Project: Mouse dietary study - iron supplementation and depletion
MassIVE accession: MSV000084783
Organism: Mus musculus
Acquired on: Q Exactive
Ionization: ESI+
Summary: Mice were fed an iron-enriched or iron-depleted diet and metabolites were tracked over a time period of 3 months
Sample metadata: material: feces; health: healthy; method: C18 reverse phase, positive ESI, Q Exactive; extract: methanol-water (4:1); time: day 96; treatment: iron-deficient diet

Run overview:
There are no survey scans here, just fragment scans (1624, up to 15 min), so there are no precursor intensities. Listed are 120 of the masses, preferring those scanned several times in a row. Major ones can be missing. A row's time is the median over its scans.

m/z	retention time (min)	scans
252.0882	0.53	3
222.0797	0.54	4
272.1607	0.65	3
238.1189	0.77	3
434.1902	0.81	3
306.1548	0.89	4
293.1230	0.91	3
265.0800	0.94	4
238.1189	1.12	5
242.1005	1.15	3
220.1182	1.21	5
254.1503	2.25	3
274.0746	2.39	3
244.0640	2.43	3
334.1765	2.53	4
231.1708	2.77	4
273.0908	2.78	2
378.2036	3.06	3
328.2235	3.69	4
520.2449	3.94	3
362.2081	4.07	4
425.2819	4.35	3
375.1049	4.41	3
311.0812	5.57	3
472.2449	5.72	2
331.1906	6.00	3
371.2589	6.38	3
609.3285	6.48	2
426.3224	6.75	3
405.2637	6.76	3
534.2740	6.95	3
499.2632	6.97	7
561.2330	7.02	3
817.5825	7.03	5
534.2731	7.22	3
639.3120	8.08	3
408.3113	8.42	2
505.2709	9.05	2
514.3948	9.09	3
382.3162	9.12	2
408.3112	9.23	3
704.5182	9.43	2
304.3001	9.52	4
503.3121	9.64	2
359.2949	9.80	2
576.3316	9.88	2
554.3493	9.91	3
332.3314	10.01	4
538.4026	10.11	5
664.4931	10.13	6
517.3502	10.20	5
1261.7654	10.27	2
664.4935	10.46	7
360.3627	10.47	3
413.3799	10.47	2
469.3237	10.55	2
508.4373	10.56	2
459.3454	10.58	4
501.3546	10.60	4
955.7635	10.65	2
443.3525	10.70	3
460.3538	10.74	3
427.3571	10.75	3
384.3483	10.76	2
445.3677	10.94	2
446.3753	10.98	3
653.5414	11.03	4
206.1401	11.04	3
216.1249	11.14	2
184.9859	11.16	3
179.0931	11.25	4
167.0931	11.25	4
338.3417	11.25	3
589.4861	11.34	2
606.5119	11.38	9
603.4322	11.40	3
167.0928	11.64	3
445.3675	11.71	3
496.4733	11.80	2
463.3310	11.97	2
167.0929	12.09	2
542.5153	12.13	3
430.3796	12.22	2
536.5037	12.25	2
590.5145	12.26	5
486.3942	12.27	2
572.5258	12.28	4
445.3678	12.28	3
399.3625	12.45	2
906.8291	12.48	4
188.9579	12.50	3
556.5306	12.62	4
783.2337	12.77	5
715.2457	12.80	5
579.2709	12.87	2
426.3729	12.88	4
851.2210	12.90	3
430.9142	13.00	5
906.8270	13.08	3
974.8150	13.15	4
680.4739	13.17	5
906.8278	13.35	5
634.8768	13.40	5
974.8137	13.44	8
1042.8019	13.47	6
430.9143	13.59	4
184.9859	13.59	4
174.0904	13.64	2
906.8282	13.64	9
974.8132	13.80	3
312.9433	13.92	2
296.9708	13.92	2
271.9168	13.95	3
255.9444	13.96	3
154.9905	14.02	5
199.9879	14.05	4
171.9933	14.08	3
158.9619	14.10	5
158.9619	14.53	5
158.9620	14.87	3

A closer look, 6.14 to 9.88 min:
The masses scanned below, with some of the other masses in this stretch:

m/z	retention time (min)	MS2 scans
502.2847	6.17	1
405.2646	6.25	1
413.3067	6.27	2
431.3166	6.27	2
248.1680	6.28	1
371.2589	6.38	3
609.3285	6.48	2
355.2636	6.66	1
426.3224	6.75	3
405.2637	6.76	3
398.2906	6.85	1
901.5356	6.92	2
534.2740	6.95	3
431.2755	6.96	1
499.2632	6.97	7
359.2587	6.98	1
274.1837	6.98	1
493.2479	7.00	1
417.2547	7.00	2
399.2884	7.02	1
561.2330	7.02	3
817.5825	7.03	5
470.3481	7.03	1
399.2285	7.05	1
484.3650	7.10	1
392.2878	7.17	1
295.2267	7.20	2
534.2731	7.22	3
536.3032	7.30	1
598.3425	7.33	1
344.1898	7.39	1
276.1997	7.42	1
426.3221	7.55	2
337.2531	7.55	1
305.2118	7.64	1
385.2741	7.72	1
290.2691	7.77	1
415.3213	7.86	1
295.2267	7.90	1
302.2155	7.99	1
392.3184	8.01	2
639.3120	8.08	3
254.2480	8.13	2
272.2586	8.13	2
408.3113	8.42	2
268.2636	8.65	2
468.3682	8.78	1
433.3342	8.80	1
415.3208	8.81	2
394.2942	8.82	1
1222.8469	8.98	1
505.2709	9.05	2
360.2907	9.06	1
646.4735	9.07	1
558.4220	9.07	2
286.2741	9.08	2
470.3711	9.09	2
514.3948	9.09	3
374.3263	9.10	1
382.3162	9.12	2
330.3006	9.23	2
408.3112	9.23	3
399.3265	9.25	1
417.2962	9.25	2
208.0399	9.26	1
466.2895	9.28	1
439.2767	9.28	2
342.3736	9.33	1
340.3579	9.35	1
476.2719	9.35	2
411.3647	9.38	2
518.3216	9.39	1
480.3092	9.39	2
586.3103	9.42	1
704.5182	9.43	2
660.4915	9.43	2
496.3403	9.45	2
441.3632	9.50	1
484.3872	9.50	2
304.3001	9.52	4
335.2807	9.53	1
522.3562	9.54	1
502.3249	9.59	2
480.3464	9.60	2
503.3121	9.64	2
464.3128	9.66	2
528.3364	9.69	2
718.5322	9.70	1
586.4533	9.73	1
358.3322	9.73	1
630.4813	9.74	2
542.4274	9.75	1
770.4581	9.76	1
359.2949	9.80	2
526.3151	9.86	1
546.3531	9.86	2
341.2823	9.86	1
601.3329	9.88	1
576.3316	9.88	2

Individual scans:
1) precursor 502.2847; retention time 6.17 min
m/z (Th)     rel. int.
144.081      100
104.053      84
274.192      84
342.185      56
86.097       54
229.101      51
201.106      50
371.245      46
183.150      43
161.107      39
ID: Likely formula C26H39N5O3S ([M+H]+, ion C26H40N5O3S+). Confidence 0.99.
Chance of each structure for C26H39N5O3S [M+H]+:
12% CCC(C)C(NC(=O)C1CCCN1C(=O)C(N)CCSC)C(=O)NCCc1c[nH]c2ccccc12 (in silico)
6% CSCCC(N)C(=O)N1CCCC1C(=O)NC(CC(C)C)C(=O)NCCc1c[nH]c2ccccc12 (in silico)
82% not listed
Peak formulas, by exact mass:
371.245 C21H31N4O2+
274.192 C16H24N3O+
201.106 C9H17N2OS+
183.150 C10H19N2O+
161.107 C10H13N2+
144.081 C10H10N+
104.053 C4H10NS+
86.097 C5H12N+

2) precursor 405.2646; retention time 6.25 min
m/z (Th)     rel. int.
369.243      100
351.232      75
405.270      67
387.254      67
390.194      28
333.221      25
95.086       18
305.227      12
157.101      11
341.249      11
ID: C24H36O5, [M+H]+: 3a-7,12-diketo-cholanic-acid or an isomer (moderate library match). CC(CCC(=O)O)C1CCC2C3C(=O)CC4CC(O)CCC4(C)C3CC(=O)C12C.
Peak formulas, by exact mass:
387.254 C24H35O4+
369.243 C24H33O3+
351.232 C24H31O2+
341.249 C23H33O2+
333.221 C24H29O+
305.227 C23H29+
157.101 C12H13+
95.086 C7H11+

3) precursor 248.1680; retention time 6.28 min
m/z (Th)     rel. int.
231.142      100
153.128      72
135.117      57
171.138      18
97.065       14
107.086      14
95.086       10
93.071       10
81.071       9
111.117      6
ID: Ion formula C12H26NO2S+; adduct and structure open. Confidence 0.98.
Peak formulas, by exact mass:
231.142 C12H23O2S+
171.138 C10H19O2+
153.128 C10H17O+
135.117 C10H15+
111.117 C8H15+
107.086 C8H11+
97.065 C6H9O+
95.086 C7H11+
93.071 C7H9+
81.071 C6H9+

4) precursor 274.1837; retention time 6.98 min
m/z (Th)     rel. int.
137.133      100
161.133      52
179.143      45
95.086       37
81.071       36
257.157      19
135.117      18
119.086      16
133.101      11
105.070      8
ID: Ion formula C14H28NO2S+; adduct and structure open. Confidence 0.96.
Peak formulas, by exact mass:
257.157 C14H25O2S+
179.143 C12H19O+
161.133 C12H17+
137.133 C10H17+
135.117 C10H15+
133.101 C10H13+
119.086 C9H11+
105.070 C8H9+
95.086 C7H11+
81.071 C6H9+

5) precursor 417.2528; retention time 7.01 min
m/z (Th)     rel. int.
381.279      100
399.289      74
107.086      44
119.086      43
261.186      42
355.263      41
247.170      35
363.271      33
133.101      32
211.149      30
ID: By mass alone: 133.101 C10H13+, 119.086 C9H11+, 107.086 C8H11+. No formula scored well. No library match.

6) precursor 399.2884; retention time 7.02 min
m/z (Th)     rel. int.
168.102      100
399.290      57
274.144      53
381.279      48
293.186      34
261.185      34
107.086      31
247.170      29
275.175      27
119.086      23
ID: Ion formula probably C26H39O3+. Confidence 0.62.
Peak formulas, by exact mass:
399.290 C26H39O3+ (precursor)
381.279 C26H37O2+
261.185 C17H25O2+
247.170 C16H23O2+
119.086 C9H11+
107.086 C8H11+

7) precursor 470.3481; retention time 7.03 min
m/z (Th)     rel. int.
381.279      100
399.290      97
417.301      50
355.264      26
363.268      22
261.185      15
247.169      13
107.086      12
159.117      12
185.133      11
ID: Likely formula C26H44O6 ([M+NH4]+, ion C26H48NO6+). Confidence 0.96.
Chance of each structure for C26H44O6 [M+NH4]+:
10% CCC1C(O)C2C(CC(O)C3(C)C2CC(O)C3C(C)CCC(=O)O)C2(C)CCC(O)CC12
3% CCC1C(O)C2C(CC(O)C3(C)C(CCC(CO)C(=O)O)CCC23)C2(C)CCC(O)CC12
3% CCC1C(O)C2C(CC(O)C3(C)C(C(C)CC(O)C(=O)O)CCC23)C2(C)CCC(O)CC12
3% CC(O)C1C(O)C2C(CC(O)C3(C)C(C(C)CCC(=O)O)CCC23)C2(C)CCC(O)CC12 (in silico)
81% not listed
Peak formulas, by exact mass:
417.301 C26H41O4+
399.290 C26H39O3+
381.279 C26H37O2+
355.264 C24H35O2+
247.169 C16H23O2+
185.133 C14H17+
159.117 C12H15+
107.086 C8H11+

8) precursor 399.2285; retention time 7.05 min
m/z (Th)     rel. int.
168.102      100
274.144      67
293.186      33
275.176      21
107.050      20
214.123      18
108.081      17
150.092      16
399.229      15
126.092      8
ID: Likely formula C23H30N2O4 ([M+H]+, ion C23H31N2O4+). Confidence 0.81.
Peak formulas, by exact mass:
399.229 C23H31N2O4+ (precursor)
293.186 C16H25N2O3+
275.176 C16H23N2O2+
274.144 C16H20NO3+
214.123 C14H16NO+
168.102 C9H14NO2+
150.092 C9H12NO+
126.092 C7H12NO+
108.081 C7H10N+
107.050 C7H7O+

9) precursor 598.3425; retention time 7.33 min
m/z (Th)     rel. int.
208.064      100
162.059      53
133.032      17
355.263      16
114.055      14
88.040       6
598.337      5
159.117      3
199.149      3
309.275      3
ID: Likely formula C31H51NO8S ([M+H]+, ion C31H52NO8S+). Confidence 0.99.
Chance of each structure for C31H51NO8S [M+H]+:
17% CSCCC(NCC(=O)OC1CCC2(C)C(C1)CC(O)C1C2CC(O)C2(C)C(C(C)CCC(=O)O)CCC12)C(=O)O (in silico)
83% not listed
Peak formulas, by exact mass:
598.337 C31H52NO8S+ (precursor)
355.263 C24H35O2+
208.064 C7H14NO4S+
162.059 C6H12NO2S+
133.032 C5H9O2S+
114.055 C5H8NO2+
88.040 C3H6NO2+

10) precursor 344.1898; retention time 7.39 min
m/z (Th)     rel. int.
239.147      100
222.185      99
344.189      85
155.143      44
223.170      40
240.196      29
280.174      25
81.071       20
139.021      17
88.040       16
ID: Likely formula C17H29NO4S ([M+H]+, ion C17H30NO4S+). Confidence 0.77.
Peak formulas, by exact mass:
344.189 C17H30NO4S+ (precursor)
280.174 C16H26NOS+
240.196 C14H26NO2+
239.147 C14H23OS+
223.170 C14H23O2+
222.185 C14H24NO+
155.143 C10H19O+
139.021 C7H7OS+
88.040 C3H6NO2+
81.071 C6H9+

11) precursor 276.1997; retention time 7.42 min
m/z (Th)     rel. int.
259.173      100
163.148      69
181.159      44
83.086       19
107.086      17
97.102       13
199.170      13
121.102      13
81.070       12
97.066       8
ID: Mass differences fit NH3 to 259.173. Tentative formulas, best first: C14H30NO2S+, score 0.87. If right, neutral C14H29NO2S, [M+H]+. Under C14H30NO2S+: fragment formulas: 259.173 C14H27O2S+, 199.170 C12H23O2+, 181.159 C12H21O+, 163.148 C12H19+, 121.102 C9H13+, 107.086 C8H11+, 97.102 C7H13+, 97.066 C6H9O+, 83.086 C6H11+, 81.070 C6H9+. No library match.

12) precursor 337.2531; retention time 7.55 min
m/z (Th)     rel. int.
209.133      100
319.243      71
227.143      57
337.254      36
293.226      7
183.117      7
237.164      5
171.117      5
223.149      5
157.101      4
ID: Ion formula probably C24H33O+. Confidence 0.84.
Peak formulas, by exact mass:
337.254 C24H33O+ (precursor)
319.243 C24H31+
293.226 C22H29+
237.164 C18H21+
227.143 C16H19O+
223.149 C17H19+
209.133 C16H17+
183.117 C14H15+
171.117 C13H15+
157.101 C12H13+

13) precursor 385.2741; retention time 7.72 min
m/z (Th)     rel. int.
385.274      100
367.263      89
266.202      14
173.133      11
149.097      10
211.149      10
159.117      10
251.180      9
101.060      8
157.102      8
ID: Ion formula C25H37O3+; adduct and structure open. Confidence 1.00.
Peak formulas, by exact mass:
385.274 C25H37O3+ (precursor)
367.263 C25H35O2+
251.180 C19H23+
211.149 C16H19+
173.133 C13H17+
159.117 C12H15+
157.102 C12H13+
149.097 C10H13O+
101.060 C5H9O2+

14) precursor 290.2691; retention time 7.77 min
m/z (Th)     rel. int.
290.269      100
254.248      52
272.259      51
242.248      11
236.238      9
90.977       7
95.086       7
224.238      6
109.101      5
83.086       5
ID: Likely formula C16H35NO3 ([M+H]+, ion C16H36NO3+). Confidence 0.97.
Peak formulas, by exact mass:
290.269 C16H36NO3+ (precursor)
272.259 C16H34NO2+
254.248 C16H32NO+
242.248 C15H32NO+
236.238 C16H30N+
224.238 C15H30N+
109.101 C8H13+
95.086 C7H11+
83.086 C6H11+

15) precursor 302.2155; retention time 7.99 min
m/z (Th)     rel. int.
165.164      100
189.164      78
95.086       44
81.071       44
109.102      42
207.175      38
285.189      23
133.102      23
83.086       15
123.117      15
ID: Ion formula probably C16H32NO2S+. Confidence 0.81.
Peak formulas, by exact mass:
285.189 C16H29O2S+
207.175 C14H23O+
189.164 C14H21+
165.164 C12H21+
133.102 C10H13+
123.117 C9H15+
109.102 C8H13+
95.086 C7H11+
83.086 C6H11+
81.071 C6H9+

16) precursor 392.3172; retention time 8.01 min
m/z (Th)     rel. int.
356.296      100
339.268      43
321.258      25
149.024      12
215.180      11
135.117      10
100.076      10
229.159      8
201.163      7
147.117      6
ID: Ion formula C24H42NO3+; adduct and structure open. Confidence 0.93. Class: Steroids and steroid derivatives.
Peak formulas, by exact mass:
356.296 C24H38NO+
339.268 C24H35O+
321.258 C24H33+
215.180 C16H23+
149.024 C8H5O3+
147.117 C11H15+
135.117 C10H15+
100.076 C5H10NO+

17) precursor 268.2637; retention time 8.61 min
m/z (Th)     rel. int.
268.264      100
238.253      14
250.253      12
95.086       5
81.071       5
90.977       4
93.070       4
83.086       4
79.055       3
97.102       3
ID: Ion formula C17H34NO+; adduct and structure open. Confidence 1.00.
Peak formulas, by exact mass:
268.264 C17H34NO+ (precursor)
250.253 C17H32N+
238.253 C16H32N+
97.102 C7H13+
95.086 C7H11+
93.070 C7H9+
83.086 C6H11+
81.071 C6H9+
79.055 C6H7+

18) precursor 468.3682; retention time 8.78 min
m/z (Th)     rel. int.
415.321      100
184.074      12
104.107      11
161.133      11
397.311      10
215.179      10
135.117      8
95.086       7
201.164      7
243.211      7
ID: Ion formula C27H50NO5+; adduct and structure open. Confidence 1.00.
Peak formulas, by exact mass:
415.321 C27H43O3+
397.311 C27H41O2+
243.211 C18H27+
215.179 C16H23+
201.164 C15H21+
161.133 C12H17+
135.117 C10H15+
95.086 C7H11+

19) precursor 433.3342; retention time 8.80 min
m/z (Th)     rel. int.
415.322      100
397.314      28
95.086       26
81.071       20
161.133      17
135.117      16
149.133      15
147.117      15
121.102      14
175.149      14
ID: Ion formula C27H45O4+; adduct and structure open. Confidence 1.00.
Peak formulas, by exact mass:
415.322 C27H43O3+
175.149 C13H19+
161.133 C12H17+
149.133 C11H17+
147.117 C11H15+
135.117 C10H15+
121.102 C9H13+
95.086 C7H11+
81.071 C6H9+

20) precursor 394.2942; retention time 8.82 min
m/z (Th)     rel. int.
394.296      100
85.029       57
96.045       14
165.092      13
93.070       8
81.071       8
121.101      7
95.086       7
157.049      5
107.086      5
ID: Ion formula C23H40NO4+; adduct and structure open. Confidence 0.95.
Peak formulas, by exact mass:
394.296 C23H40NO4+ (precursor)
165.092 C10H13O2+
157.049 C7H9O4+
121.101 C9H13+
107.086 C8H11+
96.045 C5H6NO+
95.086 C7H11+
93.070 C7H9+
85.029 C4H5O2+
81.071 C6H9+

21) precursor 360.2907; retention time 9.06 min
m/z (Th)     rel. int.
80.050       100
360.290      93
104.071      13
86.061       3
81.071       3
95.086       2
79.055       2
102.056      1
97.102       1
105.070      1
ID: Likely formula C23H38NO2 ([M]+, ion C23H38NO2+). Confidence 0.85.
Peak formulas, by exact mass:
360.290 C23H38NO2+ (precursor)
104.071 C4H10NO2+
80.050 C5H6N+

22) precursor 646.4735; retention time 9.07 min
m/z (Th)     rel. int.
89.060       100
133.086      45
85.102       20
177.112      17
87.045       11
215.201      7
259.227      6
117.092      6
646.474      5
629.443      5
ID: Level 3: related to the [M+NH4]+ ion of Polidocanol, CCCCCCCCCCCCOCCOCCOCCOCCOCCOCCOCCOCCOCCO, with +CH2O2 (+46.0055 Da). That gives C31H64O12 ([M+NH4]+). The scaffold is a hypothesis.
Peak formulas, by exact mass:
646.474 C31H68NO12+ (precursor)
259.227 C15H31O3+
215.201 C13H27O2+
177.112 C8H17O4+
133.086 C6H13O3+
117.092 C6H13O2+
89.060 C4H9O2+
87.045 C4H7O2+
85.102 C6H13+

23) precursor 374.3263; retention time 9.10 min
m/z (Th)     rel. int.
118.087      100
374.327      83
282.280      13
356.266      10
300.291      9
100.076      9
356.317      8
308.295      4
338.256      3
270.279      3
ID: Ion formula C21H44NO4+; adduct and structure open. Confidence 0.98.
Peak formulas, by exact mass:
374.327 C21H44NO4+ (precursor)
356.317 C21H42NO3+
308.295 C20H38NO+
300.291 C18H38NO2+
282.280 C18H36NO+
118.087 C5H12NO2+
100.076 C5H10NO+

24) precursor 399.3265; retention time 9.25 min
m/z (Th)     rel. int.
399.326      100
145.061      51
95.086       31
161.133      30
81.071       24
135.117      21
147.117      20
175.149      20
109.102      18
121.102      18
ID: Ion formula C27H43O2+; adduct and structure open. Confidence 1.00.
Chance of each structure:
11% 3beta,7beta-Dihydroxy-5beta-cholestan-26-oic acid, CC(CCCC(C)C1CCC2C3C(O)CC4CC(O)CCC4(C)C3CCC12C)C(=O)O as [M+H-2H2O]+
10% 3-hydroxy-5-cholestenoic acid, CC(CCCC(C)C1CCC2C3CC=C4CC(O)CCC4(C)C3CCC12C)C(=O)O as [M+H-H2O]+
79% not listed
Peak formulas, by exact mass:
399.326 C27H43O2+ (precursor)
175.149 C13H19+
161.133 C12H17+
147.117 C11H15+
135.117 C10H15+
121.102 C9H13+
109.102 C8H13+
95.086 C7H11+
81.071 C6H9+

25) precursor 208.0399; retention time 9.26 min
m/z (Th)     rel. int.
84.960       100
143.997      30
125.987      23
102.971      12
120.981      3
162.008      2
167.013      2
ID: Likely calcium adduct ion: CaC7H10N3O2+. Confidence 0.80.

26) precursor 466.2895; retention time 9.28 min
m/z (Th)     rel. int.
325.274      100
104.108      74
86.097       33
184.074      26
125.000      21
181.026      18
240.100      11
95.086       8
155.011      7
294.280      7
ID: By mass alone: 104.108 C5H14NO+, 95.086 C7H11+, 86.097 C5H12N+. No formula scored well. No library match.

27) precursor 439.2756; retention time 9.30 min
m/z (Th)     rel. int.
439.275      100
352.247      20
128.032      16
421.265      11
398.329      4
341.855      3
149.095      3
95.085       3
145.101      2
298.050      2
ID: Mass differences fit H2O to 421.265. By mass alone: 145.101 C11H13+, 95.085 C7H11+. No formula scored well. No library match.

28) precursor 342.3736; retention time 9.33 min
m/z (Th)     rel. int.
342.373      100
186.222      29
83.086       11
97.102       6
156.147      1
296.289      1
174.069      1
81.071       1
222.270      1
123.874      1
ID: Ion formula C22H48NO+; adduct and structure open. Confidence 1.00.
Chance of each structure for C22H48NO [M]+:
13% CCCCCCCCCC[N+](C)(C)CCCCCCCCCCO (in silico)
8% decyl-(2-hydroxydecyl)-dimethylazanium, CCCCCCCCCC[N+](C)(C)CC(O)CCCCCCCC
79% not listed
Peak formulas, by exact mass:
342.373 C22H48NO+ (precursor)
186.222 C12H28N+
97.102 C7H13+
83.086 C6H11+

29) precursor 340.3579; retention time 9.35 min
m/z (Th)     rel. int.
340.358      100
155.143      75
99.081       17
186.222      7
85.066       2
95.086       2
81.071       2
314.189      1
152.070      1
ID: Ion formula C22H46NO+; adduct and structure open. Confidence 0.99.
Peak formulas, by exact mass:
340.358 C22H46NO+ (precursor)
186.222 C12H28N+
155.143 C10H19O+
99.081 C6H11O+

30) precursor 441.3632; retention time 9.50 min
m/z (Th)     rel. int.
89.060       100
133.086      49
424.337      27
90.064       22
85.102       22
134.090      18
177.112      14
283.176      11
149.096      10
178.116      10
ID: Likely formula C22H46O7 ([M+NH4]+, ion C22H50NO7+). Confidence 0.91. Class: Organooxygen compounds. The selected precursor is its M+1 isotope peak.

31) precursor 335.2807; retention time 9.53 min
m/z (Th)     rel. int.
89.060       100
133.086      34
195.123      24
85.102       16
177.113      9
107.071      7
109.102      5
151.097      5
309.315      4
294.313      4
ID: Likely formula C18H38O5 ([M+H]+, ion C18H39O5+). Confidence 0.98.
Peak formulas, by exact mass:
195.123 C8H19O5+
151.097 C6H15O4+
109.102 C8H13+
107.071 C4H11O3+
85.102 C6H13+

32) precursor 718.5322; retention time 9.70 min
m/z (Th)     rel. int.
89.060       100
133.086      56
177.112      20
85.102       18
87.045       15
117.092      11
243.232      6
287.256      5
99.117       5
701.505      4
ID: Likely formula C35H72O13 ([M+NH4]+, ion C35H76NO13+). Confidence 0.96.
Chance of each structure for C35H72O13 [M+NH4]+:
48% CCCCCCCCCCCOCCOCCOCCOCCOCCOCCOCCOCCOCCOCCOCCOCCO
52% not listed
Peak formulas, by exact mass:
243.232 C15H31O2+
177.112 C8H17O4+
133.086 C6H13O3+
117.092 C6H13O2+
99.117 C7H15+
89.060 C4H9O2+
87.045 C4H7O2+
85.102 C6H13+

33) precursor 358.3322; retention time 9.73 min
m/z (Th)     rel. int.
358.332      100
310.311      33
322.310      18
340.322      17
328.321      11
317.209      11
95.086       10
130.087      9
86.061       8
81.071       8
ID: Ion formula C21H44NO3+; adduct and structure open. Confidence 0.97.
Peak formulas, by exact mass:
358.332 C21H44NO3+ (precursor)
340.322 C21H42NO2+
328.321 C20H42NO2+
310.311 C20H40NO+
130.087 C6H12NO2+
95.086 C7H11+
86.061 C4H8NO+
81.071 C6H9+

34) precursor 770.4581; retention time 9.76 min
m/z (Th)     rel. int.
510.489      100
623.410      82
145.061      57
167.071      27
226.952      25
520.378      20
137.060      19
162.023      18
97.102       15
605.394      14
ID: By mass alone: 145.061 C5H9N2O3+, 97.102 C7H13+. No formula scored well. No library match.

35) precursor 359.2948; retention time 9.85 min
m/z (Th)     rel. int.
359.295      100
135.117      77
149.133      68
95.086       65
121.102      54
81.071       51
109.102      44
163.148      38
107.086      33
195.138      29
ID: Ion formula C24H39O2+; adduct and structure open. Confidence 1.00. Class: Steroids and steroid derivatives.
Peak formulas, by exact mass:
359.295 C24H39O2+ (precursor)
195.138 C12H19O2+
163.148 C12H19+
149.133 C11H17+
135.117 C10H15+
121.102 C9H13+
109.102 C8H13+
107.086 C8H11+
95.086 C7H11+
81.071 C6H9+

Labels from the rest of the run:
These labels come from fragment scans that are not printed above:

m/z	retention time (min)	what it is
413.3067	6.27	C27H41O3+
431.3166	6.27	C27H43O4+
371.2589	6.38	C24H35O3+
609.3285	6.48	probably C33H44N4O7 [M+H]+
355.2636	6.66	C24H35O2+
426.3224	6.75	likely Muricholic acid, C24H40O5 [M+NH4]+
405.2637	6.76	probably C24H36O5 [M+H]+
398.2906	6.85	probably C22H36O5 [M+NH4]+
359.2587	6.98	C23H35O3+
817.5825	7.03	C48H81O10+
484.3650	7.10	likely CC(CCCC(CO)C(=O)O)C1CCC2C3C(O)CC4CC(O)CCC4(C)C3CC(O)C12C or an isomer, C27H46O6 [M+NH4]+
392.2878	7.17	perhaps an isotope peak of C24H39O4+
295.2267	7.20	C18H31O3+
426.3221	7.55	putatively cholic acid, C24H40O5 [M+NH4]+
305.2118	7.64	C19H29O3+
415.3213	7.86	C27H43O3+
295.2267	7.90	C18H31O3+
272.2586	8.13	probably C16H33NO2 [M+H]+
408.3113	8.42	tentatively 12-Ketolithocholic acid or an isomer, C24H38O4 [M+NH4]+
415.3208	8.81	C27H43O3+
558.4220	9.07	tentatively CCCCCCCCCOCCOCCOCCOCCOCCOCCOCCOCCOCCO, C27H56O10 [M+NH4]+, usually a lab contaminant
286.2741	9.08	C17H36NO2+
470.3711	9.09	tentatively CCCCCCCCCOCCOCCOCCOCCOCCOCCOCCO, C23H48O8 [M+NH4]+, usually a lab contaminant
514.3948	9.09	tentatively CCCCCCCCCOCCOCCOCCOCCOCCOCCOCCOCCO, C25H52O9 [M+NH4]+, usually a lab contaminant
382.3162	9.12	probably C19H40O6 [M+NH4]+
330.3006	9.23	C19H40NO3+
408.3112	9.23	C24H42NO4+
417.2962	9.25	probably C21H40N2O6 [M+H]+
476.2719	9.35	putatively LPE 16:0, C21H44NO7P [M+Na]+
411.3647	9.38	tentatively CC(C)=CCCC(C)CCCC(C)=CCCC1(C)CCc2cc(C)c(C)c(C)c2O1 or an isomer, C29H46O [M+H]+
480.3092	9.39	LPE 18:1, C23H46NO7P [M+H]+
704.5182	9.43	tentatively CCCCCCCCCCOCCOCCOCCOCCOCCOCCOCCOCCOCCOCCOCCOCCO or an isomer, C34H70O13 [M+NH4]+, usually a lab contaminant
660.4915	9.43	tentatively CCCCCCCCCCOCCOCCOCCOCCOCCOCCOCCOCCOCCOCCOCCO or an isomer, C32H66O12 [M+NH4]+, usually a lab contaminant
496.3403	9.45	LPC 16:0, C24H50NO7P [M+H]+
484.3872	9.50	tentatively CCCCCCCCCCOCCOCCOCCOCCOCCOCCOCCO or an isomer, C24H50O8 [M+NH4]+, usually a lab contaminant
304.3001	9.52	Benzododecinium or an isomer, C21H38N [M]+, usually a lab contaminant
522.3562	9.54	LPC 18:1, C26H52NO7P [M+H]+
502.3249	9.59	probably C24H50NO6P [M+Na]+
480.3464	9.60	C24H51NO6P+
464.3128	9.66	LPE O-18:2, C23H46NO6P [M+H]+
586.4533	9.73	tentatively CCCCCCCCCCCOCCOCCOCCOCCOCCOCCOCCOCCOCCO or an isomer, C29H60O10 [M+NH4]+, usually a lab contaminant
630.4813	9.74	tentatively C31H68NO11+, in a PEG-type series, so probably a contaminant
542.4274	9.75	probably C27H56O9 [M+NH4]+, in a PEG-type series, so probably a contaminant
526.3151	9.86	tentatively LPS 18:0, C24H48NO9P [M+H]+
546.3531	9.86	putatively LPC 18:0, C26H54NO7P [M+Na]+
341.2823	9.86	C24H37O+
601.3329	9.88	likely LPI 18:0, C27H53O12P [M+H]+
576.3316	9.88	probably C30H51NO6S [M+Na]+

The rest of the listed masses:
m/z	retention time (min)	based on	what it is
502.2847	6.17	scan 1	probably C26H39N5O3S [M+H]+
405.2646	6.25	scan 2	tentatively 3a-7,12-diketo-cholanic-acid or an isomer, C24H36O5 [M+H]+
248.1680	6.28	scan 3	C12H26NO2S+
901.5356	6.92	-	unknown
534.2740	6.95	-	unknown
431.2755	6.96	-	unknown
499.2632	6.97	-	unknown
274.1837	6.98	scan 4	C14H28NO2S+
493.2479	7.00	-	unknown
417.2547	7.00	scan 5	unknown
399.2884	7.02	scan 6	tentatively C26H39O3+
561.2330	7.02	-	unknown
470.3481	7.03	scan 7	probably C26H44O6 [M+NH4]+
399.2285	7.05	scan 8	probably C23H30N2O4 [M+H]+
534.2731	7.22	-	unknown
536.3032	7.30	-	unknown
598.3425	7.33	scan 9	probably C31H51NO8S [M+H]+
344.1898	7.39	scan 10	probably C17H29NO4S [M+H]+
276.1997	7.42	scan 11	unknown
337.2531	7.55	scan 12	tentatively C24H33O+
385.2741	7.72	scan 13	C25H37O3+
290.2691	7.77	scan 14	probably C16H35NO3 [M+H]+
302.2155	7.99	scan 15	tentatively C16H32NO2S+
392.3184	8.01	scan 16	C24H42NO3+
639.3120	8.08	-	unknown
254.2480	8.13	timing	probably [M+H-H2O]+ of the molecule that gives 272.2586 (C16H33NO2)
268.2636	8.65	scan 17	C17H34NO+
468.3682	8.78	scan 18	C27H50NO5+
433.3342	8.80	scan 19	C27H45O4+
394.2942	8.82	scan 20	C23H40NO4+
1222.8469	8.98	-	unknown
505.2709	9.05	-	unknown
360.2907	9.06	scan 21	probably C23H38NO2 [M]+
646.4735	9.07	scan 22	probably C31H64O12 [M+NH4]+
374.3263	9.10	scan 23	C21H44NO4+
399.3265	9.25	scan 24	C27H43O2+
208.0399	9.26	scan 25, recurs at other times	probably a calcium adduct ion (perhaps background, or a peak's tail)
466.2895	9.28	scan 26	unknown
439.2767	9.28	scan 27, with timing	probably [M+Na]+ of the molecule that gives 417.2962 (C21H40N2O6)
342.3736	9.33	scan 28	C22H48NO+
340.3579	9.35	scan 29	C22H46NO+
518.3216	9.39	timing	probably [M+Na]+ of the molecule that gives 496.3403 (LPC 16:0)
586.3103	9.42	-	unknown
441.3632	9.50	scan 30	perhaps an isotope peak of C22H50NO7+
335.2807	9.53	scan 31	probably C18H38O5 [M+H]+
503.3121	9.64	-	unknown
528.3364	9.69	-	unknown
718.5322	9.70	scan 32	probably C35H72O13 [M+NH4]+, in a PEG-type series, so probably a contaminant
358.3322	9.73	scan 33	C21H44NO3+
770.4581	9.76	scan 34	unknown
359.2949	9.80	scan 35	C24H39O2+

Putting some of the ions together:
- At 8.13 min, 2 masses probably come from one molecule, C16H33NO2: 272.2586 [M+H]+ and 254.2480 [M+H-H2O]+.
- At 9.25 min, 2 masses probably come from one molecule, C21H40N2O6: 417.2962 [M+H]+ and 439.2767 [M+Na]+.
- At 9.45 min, 2 masses probably come from one molecule, LPC 16:0 (C24H50NO7P): 496.3403 [M+H]+ and 518.3216 [M+Na]+.